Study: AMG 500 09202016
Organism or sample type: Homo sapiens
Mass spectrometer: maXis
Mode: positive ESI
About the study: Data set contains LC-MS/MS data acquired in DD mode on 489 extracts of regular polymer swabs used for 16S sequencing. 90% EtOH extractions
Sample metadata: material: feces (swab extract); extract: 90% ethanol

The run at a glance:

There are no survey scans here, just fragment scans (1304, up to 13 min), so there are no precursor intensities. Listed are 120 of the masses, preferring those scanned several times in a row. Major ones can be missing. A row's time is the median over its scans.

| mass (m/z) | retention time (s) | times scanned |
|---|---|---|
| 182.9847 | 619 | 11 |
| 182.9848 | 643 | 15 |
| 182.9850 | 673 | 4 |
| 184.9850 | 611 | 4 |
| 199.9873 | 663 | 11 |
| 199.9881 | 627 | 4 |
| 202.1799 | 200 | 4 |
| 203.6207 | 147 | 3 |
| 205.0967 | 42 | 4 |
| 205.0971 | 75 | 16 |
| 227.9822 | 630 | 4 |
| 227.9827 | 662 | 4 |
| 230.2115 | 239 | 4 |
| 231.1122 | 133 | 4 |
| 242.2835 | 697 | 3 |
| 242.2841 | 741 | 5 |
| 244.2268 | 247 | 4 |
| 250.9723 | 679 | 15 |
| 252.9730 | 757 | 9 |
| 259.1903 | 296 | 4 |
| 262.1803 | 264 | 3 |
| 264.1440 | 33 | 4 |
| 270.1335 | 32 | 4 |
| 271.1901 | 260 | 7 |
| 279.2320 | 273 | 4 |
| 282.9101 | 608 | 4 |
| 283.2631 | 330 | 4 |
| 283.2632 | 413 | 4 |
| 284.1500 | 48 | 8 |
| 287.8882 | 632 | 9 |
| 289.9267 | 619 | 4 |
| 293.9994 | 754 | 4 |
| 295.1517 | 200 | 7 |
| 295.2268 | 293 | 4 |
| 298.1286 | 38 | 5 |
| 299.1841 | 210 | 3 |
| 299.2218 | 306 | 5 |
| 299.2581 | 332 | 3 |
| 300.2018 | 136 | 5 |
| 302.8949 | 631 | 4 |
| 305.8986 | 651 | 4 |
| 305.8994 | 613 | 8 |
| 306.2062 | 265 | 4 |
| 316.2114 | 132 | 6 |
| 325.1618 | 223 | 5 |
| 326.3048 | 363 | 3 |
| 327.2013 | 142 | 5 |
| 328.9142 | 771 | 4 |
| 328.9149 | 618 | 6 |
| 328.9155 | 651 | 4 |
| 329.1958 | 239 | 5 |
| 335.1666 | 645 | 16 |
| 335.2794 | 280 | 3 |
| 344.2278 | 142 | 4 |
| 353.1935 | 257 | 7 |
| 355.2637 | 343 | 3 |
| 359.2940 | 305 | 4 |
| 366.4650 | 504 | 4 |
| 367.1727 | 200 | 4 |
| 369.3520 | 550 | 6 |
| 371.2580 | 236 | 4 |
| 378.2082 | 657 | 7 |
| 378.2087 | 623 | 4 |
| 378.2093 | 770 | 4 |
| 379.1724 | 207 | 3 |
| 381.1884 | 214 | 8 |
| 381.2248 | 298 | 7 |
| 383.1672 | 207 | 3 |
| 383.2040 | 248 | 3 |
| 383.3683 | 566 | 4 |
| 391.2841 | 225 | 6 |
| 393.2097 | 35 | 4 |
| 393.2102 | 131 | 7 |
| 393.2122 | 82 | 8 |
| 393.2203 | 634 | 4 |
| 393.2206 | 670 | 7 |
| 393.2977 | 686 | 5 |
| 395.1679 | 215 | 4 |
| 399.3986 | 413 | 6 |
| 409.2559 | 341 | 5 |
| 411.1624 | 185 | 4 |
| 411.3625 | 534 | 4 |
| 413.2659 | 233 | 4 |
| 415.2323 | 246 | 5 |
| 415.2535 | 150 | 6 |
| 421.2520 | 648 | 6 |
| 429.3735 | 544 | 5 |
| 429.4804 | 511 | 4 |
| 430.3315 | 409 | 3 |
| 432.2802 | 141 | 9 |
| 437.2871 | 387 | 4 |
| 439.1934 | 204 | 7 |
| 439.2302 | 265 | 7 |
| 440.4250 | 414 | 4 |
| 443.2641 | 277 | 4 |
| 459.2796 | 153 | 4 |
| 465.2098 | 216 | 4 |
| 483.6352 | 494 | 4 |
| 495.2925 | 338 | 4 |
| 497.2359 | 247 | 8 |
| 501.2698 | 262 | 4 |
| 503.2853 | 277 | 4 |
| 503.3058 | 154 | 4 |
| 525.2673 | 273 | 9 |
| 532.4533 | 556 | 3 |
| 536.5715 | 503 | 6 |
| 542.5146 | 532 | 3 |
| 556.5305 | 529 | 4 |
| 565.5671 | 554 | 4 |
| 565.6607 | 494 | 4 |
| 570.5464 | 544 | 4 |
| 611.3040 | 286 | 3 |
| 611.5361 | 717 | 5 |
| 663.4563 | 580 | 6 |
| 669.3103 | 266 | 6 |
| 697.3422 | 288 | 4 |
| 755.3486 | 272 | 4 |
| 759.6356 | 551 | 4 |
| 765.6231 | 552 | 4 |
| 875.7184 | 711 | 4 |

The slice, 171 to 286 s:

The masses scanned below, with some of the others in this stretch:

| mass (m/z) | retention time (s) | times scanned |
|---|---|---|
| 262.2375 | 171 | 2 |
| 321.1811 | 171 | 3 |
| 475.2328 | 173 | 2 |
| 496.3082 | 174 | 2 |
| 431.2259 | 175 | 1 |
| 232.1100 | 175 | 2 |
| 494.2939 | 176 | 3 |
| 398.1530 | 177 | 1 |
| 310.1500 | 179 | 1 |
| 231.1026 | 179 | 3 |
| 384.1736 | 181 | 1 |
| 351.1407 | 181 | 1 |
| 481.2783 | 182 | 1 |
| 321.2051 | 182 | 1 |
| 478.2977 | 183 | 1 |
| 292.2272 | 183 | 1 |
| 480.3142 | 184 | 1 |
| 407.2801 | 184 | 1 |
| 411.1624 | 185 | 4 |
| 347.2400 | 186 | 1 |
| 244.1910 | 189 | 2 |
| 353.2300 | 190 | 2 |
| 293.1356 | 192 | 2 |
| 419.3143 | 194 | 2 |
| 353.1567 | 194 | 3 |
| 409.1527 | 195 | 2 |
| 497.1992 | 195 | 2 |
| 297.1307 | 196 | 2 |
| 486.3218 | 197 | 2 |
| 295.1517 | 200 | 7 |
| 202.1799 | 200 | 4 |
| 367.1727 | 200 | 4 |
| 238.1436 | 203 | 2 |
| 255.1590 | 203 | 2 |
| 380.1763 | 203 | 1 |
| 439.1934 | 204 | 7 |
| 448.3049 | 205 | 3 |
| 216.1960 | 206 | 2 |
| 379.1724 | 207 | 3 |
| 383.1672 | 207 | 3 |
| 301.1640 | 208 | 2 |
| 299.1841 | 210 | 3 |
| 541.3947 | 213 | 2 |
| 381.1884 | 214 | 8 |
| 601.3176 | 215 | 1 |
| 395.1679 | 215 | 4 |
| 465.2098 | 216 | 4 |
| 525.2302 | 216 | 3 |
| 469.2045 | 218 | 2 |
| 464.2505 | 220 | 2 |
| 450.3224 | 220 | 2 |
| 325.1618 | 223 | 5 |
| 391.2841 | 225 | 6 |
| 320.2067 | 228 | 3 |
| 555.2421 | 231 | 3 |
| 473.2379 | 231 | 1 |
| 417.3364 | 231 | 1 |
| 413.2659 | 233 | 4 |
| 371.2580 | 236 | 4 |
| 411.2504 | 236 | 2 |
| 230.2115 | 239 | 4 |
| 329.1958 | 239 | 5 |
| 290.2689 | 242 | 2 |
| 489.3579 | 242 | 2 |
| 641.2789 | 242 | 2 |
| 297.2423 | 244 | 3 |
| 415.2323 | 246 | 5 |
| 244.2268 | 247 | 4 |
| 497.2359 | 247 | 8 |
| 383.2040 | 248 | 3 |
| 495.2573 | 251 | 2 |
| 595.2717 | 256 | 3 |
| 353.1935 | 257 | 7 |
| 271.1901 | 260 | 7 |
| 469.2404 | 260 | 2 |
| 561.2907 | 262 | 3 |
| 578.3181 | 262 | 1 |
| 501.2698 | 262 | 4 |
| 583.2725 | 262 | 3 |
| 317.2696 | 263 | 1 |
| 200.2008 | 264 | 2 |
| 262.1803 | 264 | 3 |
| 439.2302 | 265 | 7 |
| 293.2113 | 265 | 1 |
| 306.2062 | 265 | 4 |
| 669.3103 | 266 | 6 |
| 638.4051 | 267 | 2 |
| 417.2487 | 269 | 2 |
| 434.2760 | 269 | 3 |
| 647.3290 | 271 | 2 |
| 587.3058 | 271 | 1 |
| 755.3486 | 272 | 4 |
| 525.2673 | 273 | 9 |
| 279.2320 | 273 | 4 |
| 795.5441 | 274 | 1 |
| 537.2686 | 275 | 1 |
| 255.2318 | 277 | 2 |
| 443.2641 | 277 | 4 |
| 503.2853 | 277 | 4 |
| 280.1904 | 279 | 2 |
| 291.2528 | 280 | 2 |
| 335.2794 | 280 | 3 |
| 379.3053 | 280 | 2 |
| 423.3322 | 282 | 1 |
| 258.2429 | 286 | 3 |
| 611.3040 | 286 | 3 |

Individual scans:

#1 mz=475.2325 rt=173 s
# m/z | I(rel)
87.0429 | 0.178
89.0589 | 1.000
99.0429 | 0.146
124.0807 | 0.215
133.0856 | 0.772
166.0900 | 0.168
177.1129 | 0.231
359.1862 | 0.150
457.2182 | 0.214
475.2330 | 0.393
Best ion formula, uncertain: C26H35O8+. This ion alone may not settle the call. Confidence 0.71.

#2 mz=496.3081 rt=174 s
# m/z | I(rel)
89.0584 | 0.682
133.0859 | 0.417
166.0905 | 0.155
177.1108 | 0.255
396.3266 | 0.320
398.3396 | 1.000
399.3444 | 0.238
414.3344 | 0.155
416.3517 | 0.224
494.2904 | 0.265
Peaks explained: 416.3517 C27H46NO2+, 398.3396 C27H44NO+, 396.3266 C24H46NOS+. Best ion formula, uncertain: C27H46NO5S+. Confidence 0.66.

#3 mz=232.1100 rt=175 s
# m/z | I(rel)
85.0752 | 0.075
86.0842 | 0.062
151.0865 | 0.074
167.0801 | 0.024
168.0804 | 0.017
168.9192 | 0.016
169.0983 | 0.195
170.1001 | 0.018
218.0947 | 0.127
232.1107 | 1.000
Small ions: 168.0804 C12H10N+, 85.0752 C4H9N2+.

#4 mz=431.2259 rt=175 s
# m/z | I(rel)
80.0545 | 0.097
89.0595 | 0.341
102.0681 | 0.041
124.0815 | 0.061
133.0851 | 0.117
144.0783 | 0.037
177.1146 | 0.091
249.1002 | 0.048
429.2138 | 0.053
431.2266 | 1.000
Small ions: 133.0851 C6H13O3+, 89.0595 C4H9O2+.

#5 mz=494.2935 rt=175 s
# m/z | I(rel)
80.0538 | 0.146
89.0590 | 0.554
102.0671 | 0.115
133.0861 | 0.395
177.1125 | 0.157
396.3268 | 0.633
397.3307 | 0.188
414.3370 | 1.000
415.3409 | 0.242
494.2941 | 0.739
Small ions: 89.0590 C4H9O2+.

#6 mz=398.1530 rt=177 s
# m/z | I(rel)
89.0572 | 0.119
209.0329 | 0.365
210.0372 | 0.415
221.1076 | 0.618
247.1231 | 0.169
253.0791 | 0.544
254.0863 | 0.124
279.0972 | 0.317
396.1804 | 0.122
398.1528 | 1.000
Likely formula C21H23N3O3S ([M+H]+, ion C21H24N3O3S+).

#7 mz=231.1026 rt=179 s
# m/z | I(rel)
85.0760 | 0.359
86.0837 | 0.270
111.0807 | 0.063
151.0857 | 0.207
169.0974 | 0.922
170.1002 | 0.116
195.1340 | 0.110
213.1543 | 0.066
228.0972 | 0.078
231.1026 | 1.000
Small ions: 85.0760 C4H9N2+.

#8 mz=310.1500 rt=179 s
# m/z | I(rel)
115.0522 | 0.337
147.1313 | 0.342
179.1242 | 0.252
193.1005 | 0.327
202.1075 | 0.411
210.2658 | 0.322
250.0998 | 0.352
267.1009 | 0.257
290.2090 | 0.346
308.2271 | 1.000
Not annotated.

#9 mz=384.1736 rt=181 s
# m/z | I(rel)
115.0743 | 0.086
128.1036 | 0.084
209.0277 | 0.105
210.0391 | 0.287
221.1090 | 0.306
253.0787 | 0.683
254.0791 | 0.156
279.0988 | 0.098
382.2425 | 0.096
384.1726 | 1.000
Peaks explained: 253.0787 C15H13N2S+, 221.1090 C12H17N2S+, 115.0743 C6H11O2+. [M+H]+ of C21H25N3O2S; best candidate, uncertain: Quetiapine, OCCOCCN1CCN(C2=Nc3ccccc3Sc3ccccc32)CC1. Confidence 0.58.
Candidates for C21H25N3O2S [M+H]+, with the chance of each:
- Quetiapine, OCCOCCN1CCN(C2=Nc3ccccc3Sc3ccccc32)CC1 (58%)
- not listed (42%)

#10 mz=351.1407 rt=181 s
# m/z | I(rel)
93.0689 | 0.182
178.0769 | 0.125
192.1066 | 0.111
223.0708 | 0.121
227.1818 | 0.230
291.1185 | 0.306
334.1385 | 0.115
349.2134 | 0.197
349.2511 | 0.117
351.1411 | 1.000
Precursor loses C2H4O2 to 291.1185. Fragments: 291.1185 C14H20NaO5+, 93.0689 C7H9+. Best ion formula, uncertain: C16H24NaO7+.

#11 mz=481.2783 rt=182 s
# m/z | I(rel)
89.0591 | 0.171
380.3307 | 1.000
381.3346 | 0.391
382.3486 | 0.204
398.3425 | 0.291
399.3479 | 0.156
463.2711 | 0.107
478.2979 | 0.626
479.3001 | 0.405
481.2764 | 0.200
Best ion formula, uncertain: C26H41O8+. A better scan would help confirm this. Much of the strong signal is not assigned to this ion.

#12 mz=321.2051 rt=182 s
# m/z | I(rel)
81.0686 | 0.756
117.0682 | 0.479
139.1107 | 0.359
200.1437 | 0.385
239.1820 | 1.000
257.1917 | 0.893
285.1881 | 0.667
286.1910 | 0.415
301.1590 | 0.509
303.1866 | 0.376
Fragment formulas: 139.1107 C9H15O+, 81.0686 C6H9+. Best ion formula, uncertain: C19H29O4+. Much of the strong signal is not assigned to this ion.

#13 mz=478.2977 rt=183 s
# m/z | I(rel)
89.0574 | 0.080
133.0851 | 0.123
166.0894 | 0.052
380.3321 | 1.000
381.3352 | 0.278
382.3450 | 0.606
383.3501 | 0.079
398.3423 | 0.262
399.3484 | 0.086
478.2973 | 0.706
Assigned ions: 382.3450 C27H44N+, 166.0894 C6H16NO2S+. Best ion formula, uncertain: C27H44NO4S+.

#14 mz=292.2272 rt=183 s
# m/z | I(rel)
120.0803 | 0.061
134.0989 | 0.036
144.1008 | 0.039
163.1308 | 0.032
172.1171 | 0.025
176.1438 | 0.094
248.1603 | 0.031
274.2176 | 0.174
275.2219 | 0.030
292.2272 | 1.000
Assigned product ions: 144.1008 C7H14NO2+, 120.0803 C8H10N+. Ion formula C18H30NO2+; adduct and structure open.

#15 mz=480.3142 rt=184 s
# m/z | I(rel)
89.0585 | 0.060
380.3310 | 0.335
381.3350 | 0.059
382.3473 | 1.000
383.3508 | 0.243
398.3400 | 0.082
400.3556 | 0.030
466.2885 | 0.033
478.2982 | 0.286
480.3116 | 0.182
Best ion formula, uncertain: C27H46NO4S+. A better scan would help confirm this.

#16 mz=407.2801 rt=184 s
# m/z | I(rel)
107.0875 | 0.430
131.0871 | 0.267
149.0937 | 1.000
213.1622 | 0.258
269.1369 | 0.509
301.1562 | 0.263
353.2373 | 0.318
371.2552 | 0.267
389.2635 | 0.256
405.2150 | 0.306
Ion formula C24H39O5+; adduct and structure open. A better scan would help confirm this. Much of the strong signal is not assigned to this ion.

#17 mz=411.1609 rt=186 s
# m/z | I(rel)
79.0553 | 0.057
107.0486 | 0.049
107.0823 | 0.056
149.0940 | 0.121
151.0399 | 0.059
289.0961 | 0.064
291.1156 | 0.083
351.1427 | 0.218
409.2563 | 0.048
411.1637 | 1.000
Small ions: 107.0486 C7H7O+.

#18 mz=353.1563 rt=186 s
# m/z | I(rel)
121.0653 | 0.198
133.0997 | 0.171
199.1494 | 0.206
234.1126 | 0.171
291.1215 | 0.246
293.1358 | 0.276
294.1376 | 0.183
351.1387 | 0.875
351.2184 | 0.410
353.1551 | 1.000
Assigned ions: 293.1358 C16H21O5+, 133.0997 C10H13+. Best ion formula, uncertain: C16H26NaO7+.

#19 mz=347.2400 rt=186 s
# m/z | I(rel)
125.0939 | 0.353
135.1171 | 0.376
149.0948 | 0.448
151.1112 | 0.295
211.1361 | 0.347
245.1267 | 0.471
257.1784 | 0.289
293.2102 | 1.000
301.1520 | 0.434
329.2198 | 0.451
Small ions: 151.1112 C10H15O+.

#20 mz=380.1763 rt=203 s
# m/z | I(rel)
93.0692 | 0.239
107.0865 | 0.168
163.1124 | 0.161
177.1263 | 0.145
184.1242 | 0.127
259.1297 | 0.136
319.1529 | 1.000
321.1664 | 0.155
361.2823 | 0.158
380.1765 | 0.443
Likely formula C18H28O7 ([M+Na]+, ion C18H28NaO7+). The selected precursor is its M+1 isotope peak. Confidence 0.85.

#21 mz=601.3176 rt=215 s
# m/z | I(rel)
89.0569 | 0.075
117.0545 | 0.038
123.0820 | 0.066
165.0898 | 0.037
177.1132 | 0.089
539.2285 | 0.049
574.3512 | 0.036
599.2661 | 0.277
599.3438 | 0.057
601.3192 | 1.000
Small ions: 117.0545 C5H9O3+.

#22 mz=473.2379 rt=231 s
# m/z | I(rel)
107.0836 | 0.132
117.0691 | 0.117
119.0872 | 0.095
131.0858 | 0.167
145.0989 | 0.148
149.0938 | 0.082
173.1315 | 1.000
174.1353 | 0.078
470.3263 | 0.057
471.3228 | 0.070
Ion formula C23H37O10+; adduct and structure open. A better scan would help confirm this. Confidence 0.94.

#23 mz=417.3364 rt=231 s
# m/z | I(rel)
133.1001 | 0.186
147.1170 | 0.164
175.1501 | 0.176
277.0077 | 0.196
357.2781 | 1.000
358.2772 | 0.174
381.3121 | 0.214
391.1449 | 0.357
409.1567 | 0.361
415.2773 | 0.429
Peaks explained: 381.3121 C27H41O+, 357.2781 C24H37O2+, 147.1170 C11H15+, 133.1001 C10H13+. Ion formula C27H45O3+; adduct and structure open. Much of the strong signal is not assigned to this ion.

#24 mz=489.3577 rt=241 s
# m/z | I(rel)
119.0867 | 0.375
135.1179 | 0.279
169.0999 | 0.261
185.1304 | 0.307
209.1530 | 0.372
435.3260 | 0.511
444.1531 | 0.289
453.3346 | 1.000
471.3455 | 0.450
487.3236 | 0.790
Precursor loses H2O to 471.3455, 2 H2O to 453.3346. Ion formula C30H49O5+; adduct and structure open.

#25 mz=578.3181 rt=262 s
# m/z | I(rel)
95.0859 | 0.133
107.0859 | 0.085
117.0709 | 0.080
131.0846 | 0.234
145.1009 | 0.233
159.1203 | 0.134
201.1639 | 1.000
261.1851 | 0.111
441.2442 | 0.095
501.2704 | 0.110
Small ions: 145.1009 C11H13+, 131.0846 C10H11+.

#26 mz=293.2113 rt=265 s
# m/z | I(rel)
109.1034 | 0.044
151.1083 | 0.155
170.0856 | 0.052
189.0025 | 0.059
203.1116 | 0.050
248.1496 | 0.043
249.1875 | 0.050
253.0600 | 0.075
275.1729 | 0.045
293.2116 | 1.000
Not annotated.

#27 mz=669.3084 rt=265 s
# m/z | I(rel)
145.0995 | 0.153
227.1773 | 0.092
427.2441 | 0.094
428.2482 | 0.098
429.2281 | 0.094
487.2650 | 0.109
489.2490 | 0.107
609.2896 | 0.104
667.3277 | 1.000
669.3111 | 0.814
No confident match or formula.

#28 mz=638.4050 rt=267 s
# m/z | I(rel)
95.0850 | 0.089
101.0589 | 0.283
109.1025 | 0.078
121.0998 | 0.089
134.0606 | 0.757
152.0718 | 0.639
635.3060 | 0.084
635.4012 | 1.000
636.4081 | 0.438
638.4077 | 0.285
Assigned ions: 121.0998 C9H13+, 101.0589 C5H9O2+, 95.0850 C7H11+. Best ion formula, uncertain: C38H56NO7+.

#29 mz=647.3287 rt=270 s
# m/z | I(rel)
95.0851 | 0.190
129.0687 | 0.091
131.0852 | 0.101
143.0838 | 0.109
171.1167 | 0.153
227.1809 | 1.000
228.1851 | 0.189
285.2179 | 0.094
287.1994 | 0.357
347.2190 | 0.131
Small ions: 131.0852 C10H11+, 129.0687 C10H9+, 95.0851 C7H11+.

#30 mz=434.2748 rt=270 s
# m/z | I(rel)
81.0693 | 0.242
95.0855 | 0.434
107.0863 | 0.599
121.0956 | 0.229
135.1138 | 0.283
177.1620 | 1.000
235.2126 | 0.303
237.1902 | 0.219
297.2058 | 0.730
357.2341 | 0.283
Fragments: 177.1620 C13H21+, 95.0855 C7H11+, 81.0693 C6H9+. Best ion formula, uncertain: C21H40NO8+.

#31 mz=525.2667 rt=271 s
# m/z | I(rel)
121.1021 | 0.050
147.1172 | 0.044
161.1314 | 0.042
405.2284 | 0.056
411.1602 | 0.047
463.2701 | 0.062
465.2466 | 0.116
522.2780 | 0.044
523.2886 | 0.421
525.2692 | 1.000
Small ions: 161.1314 C12H17+.

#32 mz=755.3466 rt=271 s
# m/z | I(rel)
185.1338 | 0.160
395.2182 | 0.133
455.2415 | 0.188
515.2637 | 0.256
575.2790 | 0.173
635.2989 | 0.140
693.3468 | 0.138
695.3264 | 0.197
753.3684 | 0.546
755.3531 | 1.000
Precursor loses C6H12O6 to 575.2790.

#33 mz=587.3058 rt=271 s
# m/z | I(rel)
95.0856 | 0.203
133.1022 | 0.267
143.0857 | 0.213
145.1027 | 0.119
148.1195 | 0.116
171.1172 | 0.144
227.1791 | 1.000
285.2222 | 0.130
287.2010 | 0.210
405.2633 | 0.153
Best ion formula, uncertain: C29H47O12+. A better scan would help confirm this. Confidence 0.84.

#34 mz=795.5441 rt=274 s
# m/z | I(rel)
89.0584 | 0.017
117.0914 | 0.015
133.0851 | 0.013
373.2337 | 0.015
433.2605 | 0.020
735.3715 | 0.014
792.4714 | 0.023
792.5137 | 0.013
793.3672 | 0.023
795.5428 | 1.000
Best ion formula, uncertain: C39H80NaO14+. This ion alone may not settle the call.

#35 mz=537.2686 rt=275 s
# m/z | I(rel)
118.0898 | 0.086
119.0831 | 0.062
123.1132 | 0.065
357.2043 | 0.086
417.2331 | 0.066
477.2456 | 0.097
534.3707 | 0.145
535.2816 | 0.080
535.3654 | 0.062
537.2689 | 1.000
Precursor loses C2H4O2 to 477.2456, C6H12O6 to 357.2043.

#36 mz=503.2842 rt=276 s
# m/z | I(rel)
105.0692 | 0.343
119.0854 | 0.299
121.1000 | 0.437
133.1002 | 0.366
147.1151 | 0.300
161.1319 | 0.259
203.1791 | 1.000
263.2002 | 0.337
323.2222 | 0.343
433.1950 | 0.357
Small ions: 161.1319 C12H17+, 133.1002 C10H13+, 121.1000 C9H13+, 119.0854 C9H11+, 105.0692 C8H9+.

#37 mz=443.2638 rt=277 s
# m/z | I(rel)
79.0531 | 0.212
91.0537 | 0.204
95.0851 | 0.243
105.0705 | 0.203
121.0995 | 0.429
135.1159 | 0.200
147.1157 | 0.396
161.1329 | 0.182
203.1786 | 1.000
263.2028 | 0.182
Fragments: 203.1786 C15H23+, 147.1157 C11H15+, 95.0851 C7H11+. Best ion formula, uncertain: C23H39O8+. Confidence 0.56.
Candidates for C23H38O8 [M+H]+, with the chance of each:
- Cochliobolin E, CC(=O)OCC1C2C(COC3OC(CO)C(O)C(O)C3O)=C(C)C1(C)CCC2C(C)C (11%)
- not listed (89%)

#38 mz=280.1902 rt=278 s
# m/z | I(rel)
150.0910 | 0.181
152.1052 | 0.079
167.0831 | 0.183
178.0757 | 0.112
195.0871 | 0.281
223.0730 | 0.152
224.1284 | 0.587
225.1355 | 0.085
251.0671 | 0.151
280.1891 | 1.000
Likely formula C16H25NO3 ([M+H]+, ion C16H26NO3+).

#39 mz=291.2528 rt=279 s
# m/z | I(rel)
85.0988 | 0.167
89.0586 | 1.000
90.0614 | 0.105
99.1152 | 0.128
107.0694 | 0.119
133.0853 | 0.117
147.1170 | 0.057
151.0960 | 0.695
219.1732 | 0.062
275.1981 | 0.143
Likely formula C16H34O4 ([M+H]+, ion C16H35O4+). Confidence 0.86. Class: Organooxygen compounds. A better scan would help confirm this.
Candidates for C16H34O4 [M+H]+, with the chance of each:
- 2-[2-(2-decoxyethoxy)ethoxy]ethanol, CCCCCCCCCCOCCOCCOCCO (35%)
- 2-[2-[2-(7-methylnonoxy)ethoxy]ethoxy]ethanol, CCC(C)CCCCCCOCCOCCOCCO (4%)
- 2-[2-[2-(3-methylnonoxy)ethoxy]ethoxy]ethanol, CCCCCCC(C)CCOCCOCCOCCO (3%)
- 2-[2-[2-(4-methylnonoxy)ethoxy]ethoxy]ethanol, CCCCCC(C)CCCOCCOCCOCCO (3%)
- not listed (55%)

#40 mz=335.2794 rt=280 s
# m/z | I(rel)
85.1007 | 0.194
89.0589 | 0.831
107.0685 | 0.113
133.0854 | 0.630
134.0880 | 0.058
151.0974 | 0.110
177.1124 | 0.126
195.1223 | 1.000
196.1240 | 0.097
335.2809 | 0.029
Assigned product ions: 195.1223 C8H19O5+, 85.1007 C6H13+. Tentatively 2-[2-[2-(2-decoxyethoxy)ethoxy]ethoxy]ethanol, CCCCCCCCCCOCCOCCOCCOCCO or a related isomer (C18H38O5, [M+H]+). Confidence 0.56. Class: Organooxygen compounds.

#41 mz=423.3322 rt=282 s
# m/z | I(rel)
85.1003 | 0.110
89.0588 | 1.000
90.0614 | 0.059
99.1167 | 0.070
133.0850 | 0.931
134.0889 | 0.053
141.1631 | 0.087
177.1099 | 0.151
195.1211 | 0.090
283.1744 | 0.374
Assigned ions: 283.1744 C12H27O7+, 133.0850 C6H13O3+, 89.0588 C4H9O2+, 85.1003 C6H13+. Tentatively CCCCCCCCCCOCCOCCOCCOCCOCCOCCO or a related isomer (C22H46O7, [M+H]+). Confidence 0.62. Class: Organooxygen compounds.

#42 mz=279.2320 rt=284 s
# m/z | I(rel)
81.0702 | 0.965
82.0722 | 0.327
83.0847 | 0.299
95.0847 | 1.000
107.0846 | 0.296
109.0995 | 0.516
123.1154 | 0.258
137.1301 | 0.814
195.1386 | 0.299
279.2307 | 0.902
Assigned product ions: 123.1154 C9H15+, 107.0846 C8H11+, 95.0847 C7H11+, 83.0847 C6H11+, 81.0702 C6H9+. Ion formula C18H31O2+; adduct and structure open.

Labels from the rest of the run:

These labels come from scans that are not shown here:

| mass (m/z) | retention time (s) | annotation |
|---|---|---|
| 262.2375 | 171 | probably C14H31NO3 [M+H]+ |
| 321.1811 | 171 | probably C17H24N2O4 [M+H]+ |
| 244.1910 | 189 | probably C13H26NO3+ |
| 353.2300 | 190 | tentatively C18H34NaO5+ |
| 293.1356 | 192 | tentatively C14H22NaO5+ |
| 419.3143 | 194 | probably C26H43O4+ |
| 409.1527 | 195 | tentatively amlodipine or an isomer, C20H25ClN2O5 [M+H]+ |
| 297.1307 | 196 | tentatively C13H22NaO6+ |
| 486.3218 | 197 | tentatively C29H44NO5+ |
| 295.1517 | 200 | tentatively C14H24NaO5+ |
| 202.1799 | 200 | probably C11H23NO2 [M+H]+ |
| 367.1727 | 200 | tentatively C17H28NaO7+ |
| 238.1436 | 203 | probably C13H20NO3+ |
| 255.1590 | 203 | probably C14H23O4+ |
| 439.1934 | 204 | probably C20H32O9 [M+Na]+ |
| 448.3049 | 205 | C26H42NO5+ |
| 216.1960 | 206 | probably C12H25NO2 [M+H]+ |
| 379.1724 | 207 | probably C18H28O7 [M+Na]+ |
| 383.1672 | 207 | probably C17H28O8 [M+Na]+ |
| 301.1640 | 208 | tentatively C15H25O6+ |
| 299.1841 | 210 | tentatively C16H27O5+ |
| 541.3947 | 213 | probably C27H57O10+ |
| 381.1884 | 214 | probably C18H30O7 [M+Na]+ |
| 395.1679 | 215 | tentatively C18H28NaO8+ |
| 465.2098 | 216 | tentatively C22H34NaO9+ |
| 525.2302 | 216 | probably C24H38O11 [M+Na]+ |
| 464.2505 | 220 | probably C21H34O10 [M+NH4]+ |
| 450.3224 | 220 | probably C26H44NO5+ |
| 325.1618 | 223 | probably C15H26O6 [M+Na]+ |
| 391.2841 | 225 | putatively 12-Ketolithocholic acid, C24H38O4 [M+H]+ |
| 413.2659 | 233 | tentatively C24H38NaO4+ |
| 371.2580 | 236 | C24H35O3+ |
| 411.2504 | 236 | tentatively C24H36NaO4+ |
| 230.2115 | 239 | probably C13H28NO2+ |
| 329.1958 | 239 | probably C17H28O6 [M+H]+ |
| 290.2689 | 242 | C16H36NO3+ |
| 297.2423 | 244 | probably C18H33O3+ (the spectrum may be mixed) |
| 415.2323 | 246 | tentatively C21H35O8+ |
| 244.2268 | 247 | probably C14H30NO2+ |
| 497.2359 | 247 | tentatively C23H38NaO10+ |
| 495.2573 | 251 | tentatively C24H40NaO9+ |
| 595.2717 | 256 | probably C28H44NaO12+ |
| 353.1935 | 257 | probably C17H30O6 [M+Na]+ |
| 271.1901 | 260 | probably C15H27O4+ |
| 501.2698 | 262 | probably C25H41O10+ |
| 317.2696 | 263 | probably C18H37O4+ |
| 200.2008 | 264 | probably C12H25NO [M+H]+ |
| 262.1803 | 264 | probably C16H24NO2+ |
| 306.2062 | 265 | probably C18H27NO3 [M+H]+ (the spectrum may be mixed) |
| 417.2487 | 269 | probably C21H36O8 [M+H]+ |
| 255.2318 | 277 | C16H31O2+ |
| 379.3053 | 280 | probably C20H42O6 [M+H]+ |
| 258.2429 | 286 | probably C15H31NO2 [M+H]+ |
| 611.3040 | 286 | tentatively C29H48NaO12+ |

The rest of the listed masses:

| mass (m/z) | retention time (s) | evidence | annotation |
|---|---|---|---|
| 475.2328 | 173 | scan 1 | tentatively C26H35O8+ |
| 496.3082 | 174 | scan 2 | tentatively C27H46NO5S+ |
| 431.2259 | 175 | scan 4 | unknown |
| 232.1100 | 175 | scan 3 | unknown |
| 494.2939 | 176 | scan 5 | unknown |
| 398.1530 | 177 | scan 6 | probably C21H23N3O3S [M+H]+ |
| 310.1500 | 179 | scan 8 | unknown |
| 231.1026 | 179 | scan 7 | unknown |
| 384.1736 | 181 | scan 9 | tentatively Quetiapine, C21H25N3O2S [M+H]+ |
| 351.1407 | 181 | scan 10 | tentatively C16H24NaO7+ |
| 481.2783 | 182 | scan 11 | tentatively C26H41O8+ (the spectrum may be mixed) |
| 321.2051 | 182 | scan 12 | tentatively C19H29O4+ (the spectrum may be mixed) |
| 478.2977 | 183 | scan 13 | tentatively C27H44NO4S+ |
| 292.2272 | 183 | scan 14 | probably C18H30NO2+ |
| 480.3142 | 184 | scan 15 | tentatively C27H46NO4S+ |
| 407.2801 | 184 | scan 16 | probably C24H39O5+ (the spectrum may be mixed) |
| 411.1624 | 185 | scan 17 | unknown |
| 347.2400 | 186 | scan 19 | unknown |
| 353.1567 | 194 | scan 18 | tentatively C16H26NaO7+ |
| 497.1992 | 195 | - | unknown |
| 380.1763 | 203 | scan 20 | perhaps an isotope peak of C18H28NaO7+ |
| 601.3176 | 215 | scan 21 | unknown |
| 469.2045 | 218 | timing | probably [M+Na]+ of the molecule that gives 464.2505 (C21H34O10) |
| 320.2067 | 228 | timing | probably [M+NH4]+ of the molecule that gives 325.1618 (C15H26O6) |
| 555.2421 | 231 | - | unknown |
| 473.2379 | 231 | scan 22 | probably C23H37O10+ |
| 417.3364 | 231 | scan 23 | probably C27H45O3+ (the spectrum may be mixed) |
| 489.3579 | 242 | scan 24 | probably C30H49O5+ |
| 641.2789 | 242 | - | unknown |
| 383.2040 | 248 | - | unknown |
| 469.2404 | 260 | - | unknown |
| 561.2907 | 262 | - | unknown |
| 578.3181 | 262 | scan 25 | unknown |
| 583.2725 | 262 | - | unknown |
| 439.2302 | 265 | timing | probably [M+Na]+ of the molecule that gives 417.2487 (C21H36O8) |
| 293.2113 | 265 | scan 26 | unknown |
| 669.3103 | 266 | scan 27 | unknown |
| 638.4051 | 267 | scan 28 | tentatively C38H56NO7+ |
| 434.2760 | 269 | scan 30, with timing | probably [M+NH4]+ of the molecule that gives 417.2487 (C21H36O8) |
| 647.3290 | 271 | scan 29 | unknown |
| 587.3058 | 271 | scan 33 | tentatively C29H47O12+ |
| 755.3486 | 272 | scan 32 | unknown |
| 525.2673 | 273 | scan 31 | unknown |
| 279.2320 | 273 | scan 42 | probably C18H31O2+ |
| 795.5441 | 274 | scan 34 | tentatively C39H80NaO14+ |
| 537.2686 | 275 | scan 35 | unknown |
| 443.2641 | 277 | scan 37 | tentatively C23H39O8+ |
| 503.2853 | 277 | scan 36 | unknown |
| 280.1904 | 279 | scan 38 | probably C16H25NO3 [M+H]+ |
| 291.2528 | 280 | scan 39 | probably C16H34O4 [M+H]+ |
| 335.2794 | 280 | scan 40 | tentatively 2-[2-[2-(2-decoxyethoxy)ethoxy]ethoxy]ethanol or an isomer, C18H38O5 [M+H]+, usually a lab contaminant |
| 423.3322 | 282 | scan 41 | tentatively CCCCCCCCCCOCCOCCOCCOCCOCCOCCO or an isomer, C22H46O7 [M+H]+, usually a lab contaminant |

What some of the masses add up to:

- At 220 s, 2 masses probably come from one molecule, C21H34O10: 464.2505 [M+NH4]+ and 469.2045 [M+Na]+.
- At 223 s, 2 masses probably come from one molecule, C15H26O6: 325.1618 [M+Na]+ and 320.2067 [M+NH4]+.
- At 269 s, 3 masses probably come from one molecule, C21H36O8: 417.2487 [M+H]+, 439.2302 [M+Na]+ and 434.2760 [M+NH4]+.